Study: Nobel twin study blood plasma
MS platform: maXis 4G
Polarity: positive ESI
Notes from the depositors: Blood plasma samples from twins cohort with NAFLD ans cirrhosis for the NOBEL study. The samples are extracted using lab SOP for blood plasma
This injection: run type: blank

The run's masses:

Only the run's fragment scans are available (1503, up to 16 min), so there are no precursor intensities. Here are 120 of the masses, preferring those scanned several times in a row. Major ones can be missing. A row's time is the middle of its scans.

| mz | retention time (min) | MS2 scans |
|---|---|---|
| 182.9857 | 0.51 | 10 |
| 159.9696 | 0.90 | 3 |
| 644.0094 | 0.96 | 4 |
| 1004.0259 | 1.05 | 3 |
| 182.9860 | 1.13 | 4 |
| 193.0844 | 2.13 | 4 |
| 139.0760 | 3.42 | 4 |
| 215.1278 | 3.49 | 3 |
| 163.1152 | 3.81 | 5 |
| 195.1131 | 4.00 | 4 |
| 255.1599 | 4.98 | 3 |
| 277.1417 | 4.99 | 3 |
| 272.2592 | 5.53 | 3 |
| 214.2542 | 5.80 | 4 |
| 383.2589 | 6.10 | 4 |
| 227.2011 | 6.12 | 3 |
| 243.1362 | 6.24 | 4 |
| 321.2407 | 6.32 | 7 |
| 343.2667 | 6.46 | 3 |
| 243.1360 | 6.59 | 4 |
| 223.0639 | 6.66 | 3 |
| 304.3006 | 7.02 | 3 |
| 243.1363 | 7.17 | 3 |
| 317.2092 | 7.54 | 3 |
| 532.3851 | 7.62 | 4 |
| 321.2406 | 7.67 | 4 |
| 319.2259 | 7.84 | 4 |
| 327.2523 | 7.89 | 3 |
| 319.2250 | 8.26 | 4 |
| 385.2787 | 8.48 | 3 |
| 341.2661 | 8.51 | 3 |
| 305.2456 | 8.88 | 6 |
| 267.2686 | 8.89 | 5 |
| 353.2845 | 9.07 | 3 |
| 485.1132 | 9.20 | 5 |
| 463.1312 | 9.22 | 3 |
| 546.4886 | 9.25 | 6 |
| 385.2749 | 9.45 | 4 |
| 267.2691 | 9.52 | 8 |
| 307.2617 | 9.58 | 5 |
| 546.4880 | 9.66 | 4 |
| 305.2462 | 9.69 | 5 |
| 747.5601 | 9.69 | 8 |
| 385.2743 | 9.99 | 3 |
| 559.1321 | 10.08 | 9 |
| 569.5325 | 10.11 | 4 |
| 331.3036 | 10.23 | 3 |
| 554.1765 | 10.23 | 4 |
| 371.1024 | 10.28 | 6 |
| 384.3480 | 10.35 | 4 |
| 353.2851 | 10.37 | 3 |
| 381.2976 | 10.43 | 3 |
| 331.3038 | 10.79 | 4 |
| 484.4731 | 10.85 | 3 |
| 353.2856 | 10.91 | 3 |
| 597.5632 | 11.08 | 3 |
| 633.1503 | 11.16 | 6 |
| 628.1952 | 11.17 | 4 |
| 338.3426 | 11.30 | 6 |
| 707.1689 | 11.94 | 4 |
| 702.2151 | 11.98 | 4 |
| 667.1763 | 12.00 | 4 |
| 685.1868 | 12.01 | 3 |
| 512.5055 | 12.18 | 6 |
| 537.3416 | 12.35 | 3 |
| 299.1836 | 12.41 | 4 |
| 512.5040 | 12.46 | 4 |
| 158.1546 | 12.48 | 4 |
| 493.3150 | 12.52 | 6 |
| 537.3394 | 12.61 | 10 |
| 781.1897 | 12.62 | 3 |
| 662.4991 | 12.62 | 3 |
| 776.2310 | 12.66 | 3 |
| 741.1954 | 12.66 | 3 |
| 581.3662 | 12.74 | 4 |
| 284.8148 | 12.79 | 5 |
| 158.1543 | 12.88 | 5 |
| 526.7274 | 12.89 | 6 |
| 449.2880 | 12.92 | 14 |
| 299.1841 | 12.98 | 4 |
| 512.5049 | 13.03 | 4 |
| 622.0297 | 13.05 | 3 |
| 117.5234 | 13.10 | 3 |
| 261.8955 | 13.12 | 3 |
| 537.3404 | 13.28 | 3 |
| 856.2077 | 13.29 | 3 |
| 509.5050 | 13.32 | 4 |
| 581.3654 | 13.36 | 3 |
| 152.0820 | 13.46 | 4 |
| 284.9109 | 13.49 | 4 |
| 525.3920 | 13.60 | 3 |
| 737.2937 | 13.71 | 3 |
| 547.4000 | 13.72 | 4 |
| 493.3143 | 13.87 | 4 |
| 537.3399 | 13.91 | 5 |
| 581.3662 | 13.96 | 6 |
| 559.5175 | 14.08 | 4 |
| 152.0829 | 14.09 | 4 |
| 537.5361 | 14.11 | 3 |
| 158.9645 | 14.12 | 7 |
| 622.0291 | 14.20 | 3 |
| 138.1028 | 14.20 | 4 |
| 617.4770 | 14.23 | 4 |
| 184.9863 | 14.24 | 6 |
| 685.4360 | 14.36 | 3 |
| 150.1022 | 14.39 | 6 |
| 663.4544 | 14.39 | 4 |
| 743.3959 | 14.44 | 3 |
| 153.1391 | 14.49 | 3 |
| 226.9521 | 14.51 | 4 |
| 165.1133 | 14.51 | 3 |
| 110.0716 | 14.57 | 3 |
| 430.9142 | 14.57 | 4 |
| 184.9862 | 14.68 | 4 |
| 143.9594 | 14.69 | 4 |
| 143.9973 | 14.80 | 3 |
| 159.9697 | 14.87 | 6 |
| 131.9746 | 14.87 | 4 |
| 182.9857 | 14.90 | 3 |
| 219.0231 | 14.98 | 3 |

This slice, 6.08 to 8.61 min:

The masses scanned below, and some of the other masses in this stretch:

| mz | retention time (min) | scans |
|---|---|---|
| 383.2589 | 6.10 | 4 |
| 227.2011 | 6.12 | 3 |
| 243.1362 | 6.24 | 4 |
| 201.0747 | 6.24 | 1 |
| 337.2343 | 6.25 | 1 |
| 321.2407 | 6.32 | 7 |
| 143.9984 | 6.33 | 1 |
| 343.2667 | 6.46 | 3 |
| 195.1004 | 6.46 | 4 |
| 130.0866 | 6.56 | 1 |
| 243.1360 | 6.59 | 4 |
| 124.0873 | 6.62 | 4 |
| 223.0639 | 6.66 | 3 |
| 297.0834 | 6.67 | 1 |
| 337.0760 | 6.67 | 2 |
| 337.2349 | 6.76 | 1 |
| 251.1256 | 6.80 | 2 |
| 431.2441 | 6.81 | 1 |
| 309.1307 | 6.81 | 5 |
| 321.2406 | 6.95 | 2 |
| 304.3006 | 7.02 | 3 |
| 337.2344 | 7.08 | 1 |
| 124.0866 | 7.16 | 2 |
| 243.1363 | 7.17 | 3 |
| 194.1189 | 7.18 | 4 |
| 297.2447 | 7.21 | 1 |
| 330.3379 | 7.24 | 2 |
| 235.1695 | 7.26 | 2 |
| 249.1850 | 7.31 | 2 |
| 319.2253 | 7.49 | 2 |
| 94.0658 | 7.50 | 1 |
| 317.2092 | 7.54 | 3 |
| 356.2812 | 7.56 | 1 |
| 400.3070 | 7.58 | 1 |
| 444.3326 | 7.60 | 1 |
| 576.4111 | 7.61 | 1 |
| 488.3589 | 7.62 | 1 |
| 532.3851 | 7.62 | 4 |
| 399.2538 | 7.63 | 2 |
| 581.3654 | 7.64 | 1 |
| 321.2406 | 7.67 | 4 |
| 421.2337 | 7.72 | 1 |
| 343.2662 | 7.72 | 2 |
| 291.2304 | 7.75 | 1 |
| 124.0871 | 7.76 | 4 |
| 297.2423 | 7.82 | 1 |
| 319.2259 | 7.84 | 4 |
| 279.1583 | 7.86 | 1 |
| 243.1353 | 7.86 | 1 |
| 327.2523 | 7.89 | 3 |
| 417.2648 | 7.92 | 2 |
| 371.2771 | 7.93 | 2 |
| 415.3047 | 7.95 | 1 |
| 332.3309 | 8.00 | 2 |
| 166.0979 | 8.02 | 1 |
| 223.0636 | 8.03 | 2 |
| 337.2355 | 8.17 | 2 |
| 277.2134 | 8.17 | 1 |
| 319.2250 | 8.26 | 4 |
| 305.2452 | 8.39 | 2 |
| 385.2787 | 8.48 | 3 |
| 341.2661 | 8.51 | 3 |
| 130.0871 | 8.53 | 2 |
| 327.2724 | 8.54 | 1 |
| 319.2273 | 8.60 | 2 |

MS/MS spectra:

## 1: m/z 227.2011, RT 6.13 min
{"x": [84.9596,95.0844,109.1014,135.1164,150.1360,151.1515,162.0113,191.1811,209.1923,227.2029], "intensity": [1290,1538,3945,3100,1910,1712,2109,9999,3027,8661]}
Low-mass fragments fit 109.1014 C8H13+. Formula: undetermined. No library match.

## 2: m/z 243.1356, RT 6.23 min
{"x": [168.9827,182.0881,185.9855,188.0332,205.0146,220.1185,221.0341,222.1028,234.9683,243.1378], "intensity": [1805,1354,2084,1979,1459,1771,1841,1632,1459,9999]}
Formula: undetermined. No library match.

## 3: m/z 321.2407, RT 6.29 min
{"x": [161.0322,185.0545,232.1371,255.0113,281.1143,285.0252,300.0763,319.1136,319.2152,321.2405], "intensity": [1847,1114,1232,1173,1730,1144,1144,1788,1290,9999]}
Formula: undetermined. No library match.

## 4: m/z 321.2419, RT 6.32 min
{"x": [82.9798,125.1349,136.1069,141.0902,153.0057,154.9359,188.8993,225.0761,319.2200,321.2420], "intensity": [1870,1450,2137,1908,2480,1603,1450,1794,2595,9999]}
Ion formula probably C20H33O3+. Some main peaks are unassigned, so the spectrum may be mixed.

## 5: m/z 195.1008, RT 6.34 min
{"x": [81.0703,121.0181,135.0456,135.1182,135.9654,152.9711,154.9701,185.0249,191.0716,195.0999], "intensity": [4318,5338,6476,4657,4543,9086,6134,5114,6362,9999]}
Ion formula probably C11H15O3+. A better scan would help confirm this. Some main peaks are unassigned, so the spectrum may be mixed.

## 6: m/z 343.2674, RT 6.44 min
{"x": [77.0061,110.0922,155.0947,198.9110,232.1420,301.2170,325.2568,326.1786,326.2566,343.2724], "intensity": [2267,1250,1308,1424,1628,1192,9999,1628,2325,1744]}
Neutral losses: H2O to 325.2568. Formula: undetermined. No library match.

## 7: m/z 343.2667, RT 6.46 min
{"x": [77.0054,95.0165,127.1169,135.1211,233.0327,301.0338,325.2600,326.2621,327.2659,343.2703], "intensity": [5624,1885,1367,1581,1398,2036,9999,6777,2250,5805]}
Formula: undetermined. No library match.

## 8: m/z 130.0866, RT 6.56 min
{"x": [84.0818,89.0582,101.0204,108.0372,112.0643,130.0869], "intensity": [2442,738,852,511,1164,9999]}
Ion formula probably C6H12NO2+.

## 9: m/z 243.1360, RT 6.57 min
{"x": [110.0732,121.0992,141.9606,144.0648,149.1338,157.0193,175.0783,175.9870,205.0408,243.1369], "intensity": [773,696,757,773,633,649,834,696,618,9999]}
Formula: undetermined. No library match.

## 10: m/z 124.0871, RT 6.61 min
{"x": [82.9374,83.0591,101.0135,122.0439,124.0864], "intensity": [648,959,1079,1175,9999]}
Ion formula probably C6H10N3+.

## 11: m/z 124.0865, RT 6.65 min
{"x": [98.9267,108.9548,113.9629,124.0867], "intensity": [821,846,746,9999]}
Ion formula probably C6H10N3+. A better scan would help confirm this.

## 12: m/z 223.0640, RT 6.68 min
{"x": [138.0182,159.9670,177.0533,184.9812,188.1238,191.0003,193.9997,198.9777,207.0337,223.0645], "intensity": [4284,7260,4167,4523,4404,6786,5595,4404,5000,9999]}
Reads as calcium adduct ion (CaC10H15O3+). A better scan would help confirm this. Estimated probability 0.78.

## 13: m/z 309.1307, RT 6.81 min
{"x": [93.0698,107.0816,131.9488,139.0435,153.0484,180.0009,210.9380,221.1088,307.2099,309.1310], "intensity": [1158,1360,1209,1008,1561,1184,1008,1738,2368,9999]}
Low-mass fragments fit 107.0816 C3H11N2O2+, 93.0698 C7H9+. Formula: undetermined. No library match.

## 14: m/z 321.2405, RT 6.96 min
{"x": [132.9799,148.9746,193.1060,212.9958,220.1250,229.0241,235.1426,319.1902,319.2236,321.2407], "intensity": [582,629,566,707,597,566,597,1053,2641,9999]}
Ion formula probably C20H33O3+. A better scan would help confirm this.

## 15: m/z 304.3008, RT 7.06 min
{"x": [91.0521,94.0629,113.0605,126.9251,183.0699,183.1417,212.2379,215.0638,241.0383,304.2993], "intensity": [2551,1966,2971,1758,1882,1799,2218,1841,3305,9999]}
Ion formula probably C21H38N+. A better scan would help confirm this. Some main peaks are unassigned, so the spectrum may be mixed.

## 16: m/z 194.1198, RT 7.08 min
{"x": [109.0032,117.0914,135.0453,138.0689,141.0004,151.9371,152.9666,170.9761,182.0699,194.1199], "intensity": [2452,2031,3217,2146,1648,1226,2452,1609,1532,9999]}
Neutral losses: C3H9N to 135.0453. Low-mass fragments fit 117.0914 C6H13O2+. Formula: undetermined. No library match.

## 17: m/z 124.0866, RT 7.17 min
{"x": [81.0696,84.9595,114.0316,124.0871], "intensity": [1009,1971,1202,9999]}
Ion formula C6H10N3+; adduct and structure open. A better scan would help confirm this.

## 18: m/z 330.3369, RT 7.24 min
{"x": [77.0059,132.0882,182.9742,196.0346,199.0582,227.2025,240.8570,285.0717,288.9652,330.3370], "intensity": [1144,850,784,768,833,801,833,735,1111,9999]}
Ion formula probably C20H44NO2+.

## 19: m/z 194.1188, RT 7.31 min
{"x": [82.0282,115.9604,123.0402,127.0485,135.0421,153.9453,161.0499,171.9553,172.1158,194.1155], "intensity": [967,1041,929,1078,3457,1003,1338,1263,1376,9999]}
Low-mass fragments fit 82.0282 C4H4NO+. Formula: undetermined. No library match.

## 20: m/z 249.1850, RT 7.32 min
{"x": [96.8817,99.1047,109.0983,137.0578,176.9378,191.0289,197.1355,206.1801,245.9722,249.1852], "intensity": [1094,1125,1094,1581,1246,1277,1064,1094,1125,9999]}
Ion formula C16H25O2+; adduct and structure open. A better scan would help confirm this. Some main peaks are unassigned, so the spectrum may be mixed.

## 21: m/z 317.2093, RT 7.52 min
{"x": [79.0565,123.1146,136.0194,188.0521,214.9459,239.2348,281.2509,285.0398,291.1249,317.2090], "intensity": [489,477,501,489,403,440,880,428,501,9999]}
Ion formula C18H30NaO3+; adduct and structure open. This ion alone may not settle the call.

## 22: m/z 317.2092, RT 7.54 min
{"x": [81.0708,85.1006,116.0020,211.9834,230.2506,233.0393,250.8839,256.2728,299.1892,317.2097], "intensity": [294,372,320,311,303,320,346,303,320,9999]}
Ion formula C18H30NaO3+; adduct and structure open. This ion alone may not settle the call.

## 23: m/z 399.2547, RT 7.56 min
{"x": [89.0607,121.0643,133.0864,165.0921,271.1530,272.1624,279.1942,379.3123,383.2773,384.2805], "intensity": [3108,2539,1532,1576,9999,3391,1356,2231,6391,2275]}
Ion formula probably C25H35O4+. A better scan would help confirm this. Some main peaks are unassigned, so the spectrum may be mixed.

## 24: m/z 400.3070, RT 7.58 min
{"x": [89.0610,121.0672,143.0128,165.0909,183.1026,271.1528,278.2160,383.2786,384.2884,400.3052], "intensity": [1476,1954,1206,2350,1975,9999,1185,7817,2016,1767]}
Ion formula probably C22H42NO5+. The call may need more than this one scan. Estimated probability 0.67.
Assigned peaks:
  400.3052 = C22H42NO5+ (precursor)
  383.2786 = C22H39O5+ loss of NH3
  271.1528 = C14H23O5+
  165.0909 = C10H13O2+
Candidates for C22H38O5 [M+NH4]+, with the chance of each:
  Triton X-45(n=4), CC(C)(C)CC(C)(C)c1ccc(OCCOCCOCCOCCO)cc1 35%
  something else 65%

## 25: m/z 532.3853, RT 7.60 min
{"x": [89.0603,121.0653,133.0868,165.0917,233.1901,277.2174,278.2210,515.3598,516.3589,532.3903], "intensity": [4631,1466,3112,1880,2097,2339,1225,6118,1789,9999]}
Neutral losses: NH3 to 515.3598. Formula candidates: C28H54NO8+, score 0.75. If right, neutral C28H50O8, [M+NH4]+. Assuming C28H54NO8+: assigned ions: 515.3598 C28H51O8+, 277.2174 C18H29O2+, 233.1901 C16H25O+, 165.0917 C10H13O2+, 121.0653 C8H9O+. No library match.

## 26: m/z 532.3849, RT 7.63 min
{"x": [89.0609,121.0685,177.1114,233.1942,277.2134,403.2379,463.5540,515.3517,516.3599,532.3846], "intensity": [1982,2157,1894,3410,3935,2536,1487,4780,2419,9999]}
Ion formula probably C28H54NO8+. A better scan would help confirm this. Some main peaks are unassigned, so the spectrum may be mixed.

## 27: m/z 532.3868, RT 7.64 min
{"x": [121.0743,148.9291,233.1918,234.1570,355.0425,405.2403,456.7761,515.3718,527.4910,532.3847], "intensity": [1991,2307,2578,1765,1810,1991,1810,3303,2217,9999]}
Ion formula probably C28H54NO8+. A better scan would help confirm this. Some main peaks are unassigned, so the spectrum may be mixed.

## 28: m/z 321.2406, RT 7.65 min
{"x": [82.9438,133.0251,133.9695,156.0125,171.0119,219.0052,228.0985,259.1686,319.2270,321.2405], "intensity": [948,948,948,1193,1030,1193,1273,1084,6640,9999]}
Ion formula probably C20H33O3+. A better scan would help confirm this.

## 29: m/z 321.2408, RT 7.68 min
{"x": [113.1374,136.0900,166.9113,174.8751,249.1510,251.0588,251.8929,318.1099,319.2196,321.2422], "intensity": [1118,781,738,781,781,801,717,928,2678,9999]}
Ion formula probably C20H33O3+. A better scan would help confirm this.

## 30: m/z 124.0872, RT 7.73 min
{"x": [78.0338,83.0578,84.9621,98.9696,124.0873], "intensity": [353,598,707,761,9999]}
Ion formula C6H10N3+; adduct and structure open. A better scan would help confirm this.

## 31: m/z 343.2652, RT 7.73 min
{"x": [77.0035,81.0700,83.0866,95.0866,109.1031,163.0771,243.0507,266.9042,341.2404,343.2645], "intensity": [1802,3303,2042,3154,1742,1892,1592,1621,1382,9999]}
Low-mass fragments fit 81.0700 C6H9+. Formula: undetermined. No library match.

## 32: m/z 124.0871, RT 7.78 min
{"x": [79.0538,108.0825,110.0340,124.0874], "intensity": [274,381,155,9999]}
Ion C6H10N3+, likely [M+H]+ of C6H9N3; structure open.

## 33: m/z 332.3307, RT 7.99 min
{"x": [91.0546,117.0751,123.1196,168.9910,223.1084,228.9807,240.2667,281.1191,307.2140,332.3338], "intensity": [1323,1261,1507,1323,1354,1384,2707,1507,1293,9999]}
Low-mass fragments fit 91.0546 C7H7+. Formula: undetermined. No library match.

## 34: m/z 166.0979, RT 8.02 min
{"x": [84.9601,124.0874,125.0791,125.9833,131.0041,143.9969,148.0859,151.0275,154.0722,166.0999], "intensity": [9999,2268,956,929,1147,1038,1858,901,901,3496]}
Ion formula probably C8H12N3O+. The call may need more than this one scan. Some main peaks are unassigned, so the spectrum may be mixed.

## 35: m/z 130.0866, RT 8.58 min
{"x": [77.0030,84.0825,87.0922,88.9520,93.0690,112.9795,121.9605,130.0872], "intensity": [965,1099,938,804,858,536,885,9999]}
Ion formula probably C6H12NO2+.

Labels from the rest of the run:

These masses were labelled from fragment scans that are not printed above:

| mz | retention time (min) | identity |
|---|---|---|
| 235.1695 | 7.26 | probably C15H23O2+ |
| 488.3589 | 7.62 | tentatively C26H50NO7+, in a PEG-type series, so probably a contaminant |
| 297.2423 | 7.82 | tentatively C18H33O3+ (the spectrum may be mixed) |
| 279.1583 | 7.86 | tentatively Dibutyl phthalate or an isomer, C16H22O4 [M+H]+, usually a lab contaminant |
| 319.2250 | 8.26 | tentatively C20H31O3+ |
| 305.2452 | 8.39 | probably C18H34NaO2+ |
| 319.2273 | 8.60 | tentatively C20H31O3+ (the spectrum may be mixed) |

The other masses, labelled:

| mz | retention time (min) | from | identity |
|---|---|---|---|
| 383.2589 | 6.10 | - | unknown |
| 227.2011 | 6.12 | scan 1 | unknown |
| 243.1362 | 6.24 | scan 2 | unknown |
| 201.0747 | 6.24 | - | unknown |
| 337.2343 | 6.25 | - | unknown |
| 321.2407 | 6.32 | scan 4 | tentatively C20H33O3+ (the spectrum may be mixed) |
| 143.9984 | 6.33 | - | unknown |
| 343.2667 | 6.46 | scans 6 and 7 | unknown |
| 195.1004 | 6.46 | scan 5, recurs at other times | tentatively C11H15O3+ (the spectrum may be mixed) (perhaps background, or a peak's tail) |
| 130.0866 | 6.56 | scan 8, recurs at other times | tentatively C6H12NO2+ (perhaps background, or a peak's tail) |
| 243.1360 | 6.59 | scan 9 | unknown |
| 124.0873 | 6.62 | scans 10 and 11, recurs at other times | tentatively C6H10N3+ (perhaps background, or a peak's tail) |
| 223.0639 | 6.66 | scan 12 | probably a calcium adduct ion |
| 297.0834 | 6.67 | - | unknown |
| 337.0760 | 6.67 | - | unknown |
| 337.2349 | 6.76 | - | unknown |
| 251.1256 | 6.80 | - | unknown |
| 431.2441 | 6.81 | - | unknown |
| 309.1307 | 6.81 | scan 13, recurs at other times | unknown (perhaps background, or a peak's tail) |
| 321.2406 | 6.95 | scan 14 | tentatively C20H33O3+ |
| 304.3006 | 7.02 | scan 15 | tentatively C21H38N+ (the spectrum may be mixed) |
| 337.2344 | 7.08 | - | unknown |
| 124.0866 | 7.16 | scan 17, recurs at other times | probably C6H10N3+ (perhaps background, or a peak's tail) |
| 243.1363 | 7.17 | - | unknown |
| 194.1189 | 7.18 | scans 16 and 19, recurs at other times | unknown (perhaps background, or a peak's tail) |
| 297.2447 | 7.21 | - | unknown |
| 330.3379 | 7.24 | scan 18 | tentatively C20H44NO2+ |
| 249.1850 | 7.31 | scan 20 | probably C16H25O2+ (the spectrum may be mixed) |
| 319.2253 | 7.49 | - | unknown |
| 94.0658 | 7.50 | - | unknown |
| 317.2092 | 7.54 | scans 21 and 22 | probably C18H30NaO3+ |
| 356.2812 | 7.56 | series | likely a PEG-type polymer or detergent, one of a series 44.026 Da apart in neutral mass |
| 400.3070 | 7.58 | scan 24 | tentatively C22H42NO5+, in a PEG-type series, so probably a contaminant |
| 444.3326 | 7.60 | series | likely a PEG-type polymer or detergent, one of a series 44.026 Da apart in neutral mass |
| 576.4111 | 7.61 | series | likely a PEG-type polymer or detergent, one of a series 44.026 Da apart in neutral mass |
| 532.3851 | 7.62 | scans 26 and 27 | tentatively C28H54NO8+ (the spectrum may be mixed), in a PEG-type series, so probably a contaminant |
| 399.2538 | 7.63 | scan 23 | tentatively C25H35O4+ (the spectrum may be mixed) |
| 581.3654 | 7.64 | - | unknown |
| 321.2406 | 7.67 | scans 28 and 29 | tentatively C20H33O3+ |
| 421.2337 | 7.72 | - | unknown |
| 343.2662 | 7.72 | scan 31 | unknown |
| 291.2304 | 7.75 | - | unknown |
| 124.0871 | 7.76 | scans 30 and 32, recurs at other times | probably C6H9N3 [M+H]+ (perhaps background, or a peak's tail) |
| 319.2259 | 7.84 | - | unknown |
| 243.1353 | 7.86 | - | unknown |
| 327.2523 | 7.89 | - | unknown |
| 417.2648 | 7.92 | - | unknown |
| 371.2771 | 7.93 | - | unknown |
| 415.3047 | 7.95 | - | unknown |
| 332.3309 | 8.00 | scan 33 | unknown |
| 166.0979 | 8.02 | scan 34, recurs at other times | tentatively C8H12N3O+ (the spectrum may be mixed) (perhaps background, or a peak's tail) |
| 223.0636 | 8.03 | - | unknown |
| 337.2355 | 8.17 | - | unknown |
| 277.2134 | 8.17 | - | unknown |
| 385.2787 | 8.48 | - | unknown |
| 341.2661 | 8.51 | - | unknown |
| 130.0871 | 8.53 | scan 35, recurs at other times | tentatively C6H12NO2+ (perhaps background, or a peak's tail) |
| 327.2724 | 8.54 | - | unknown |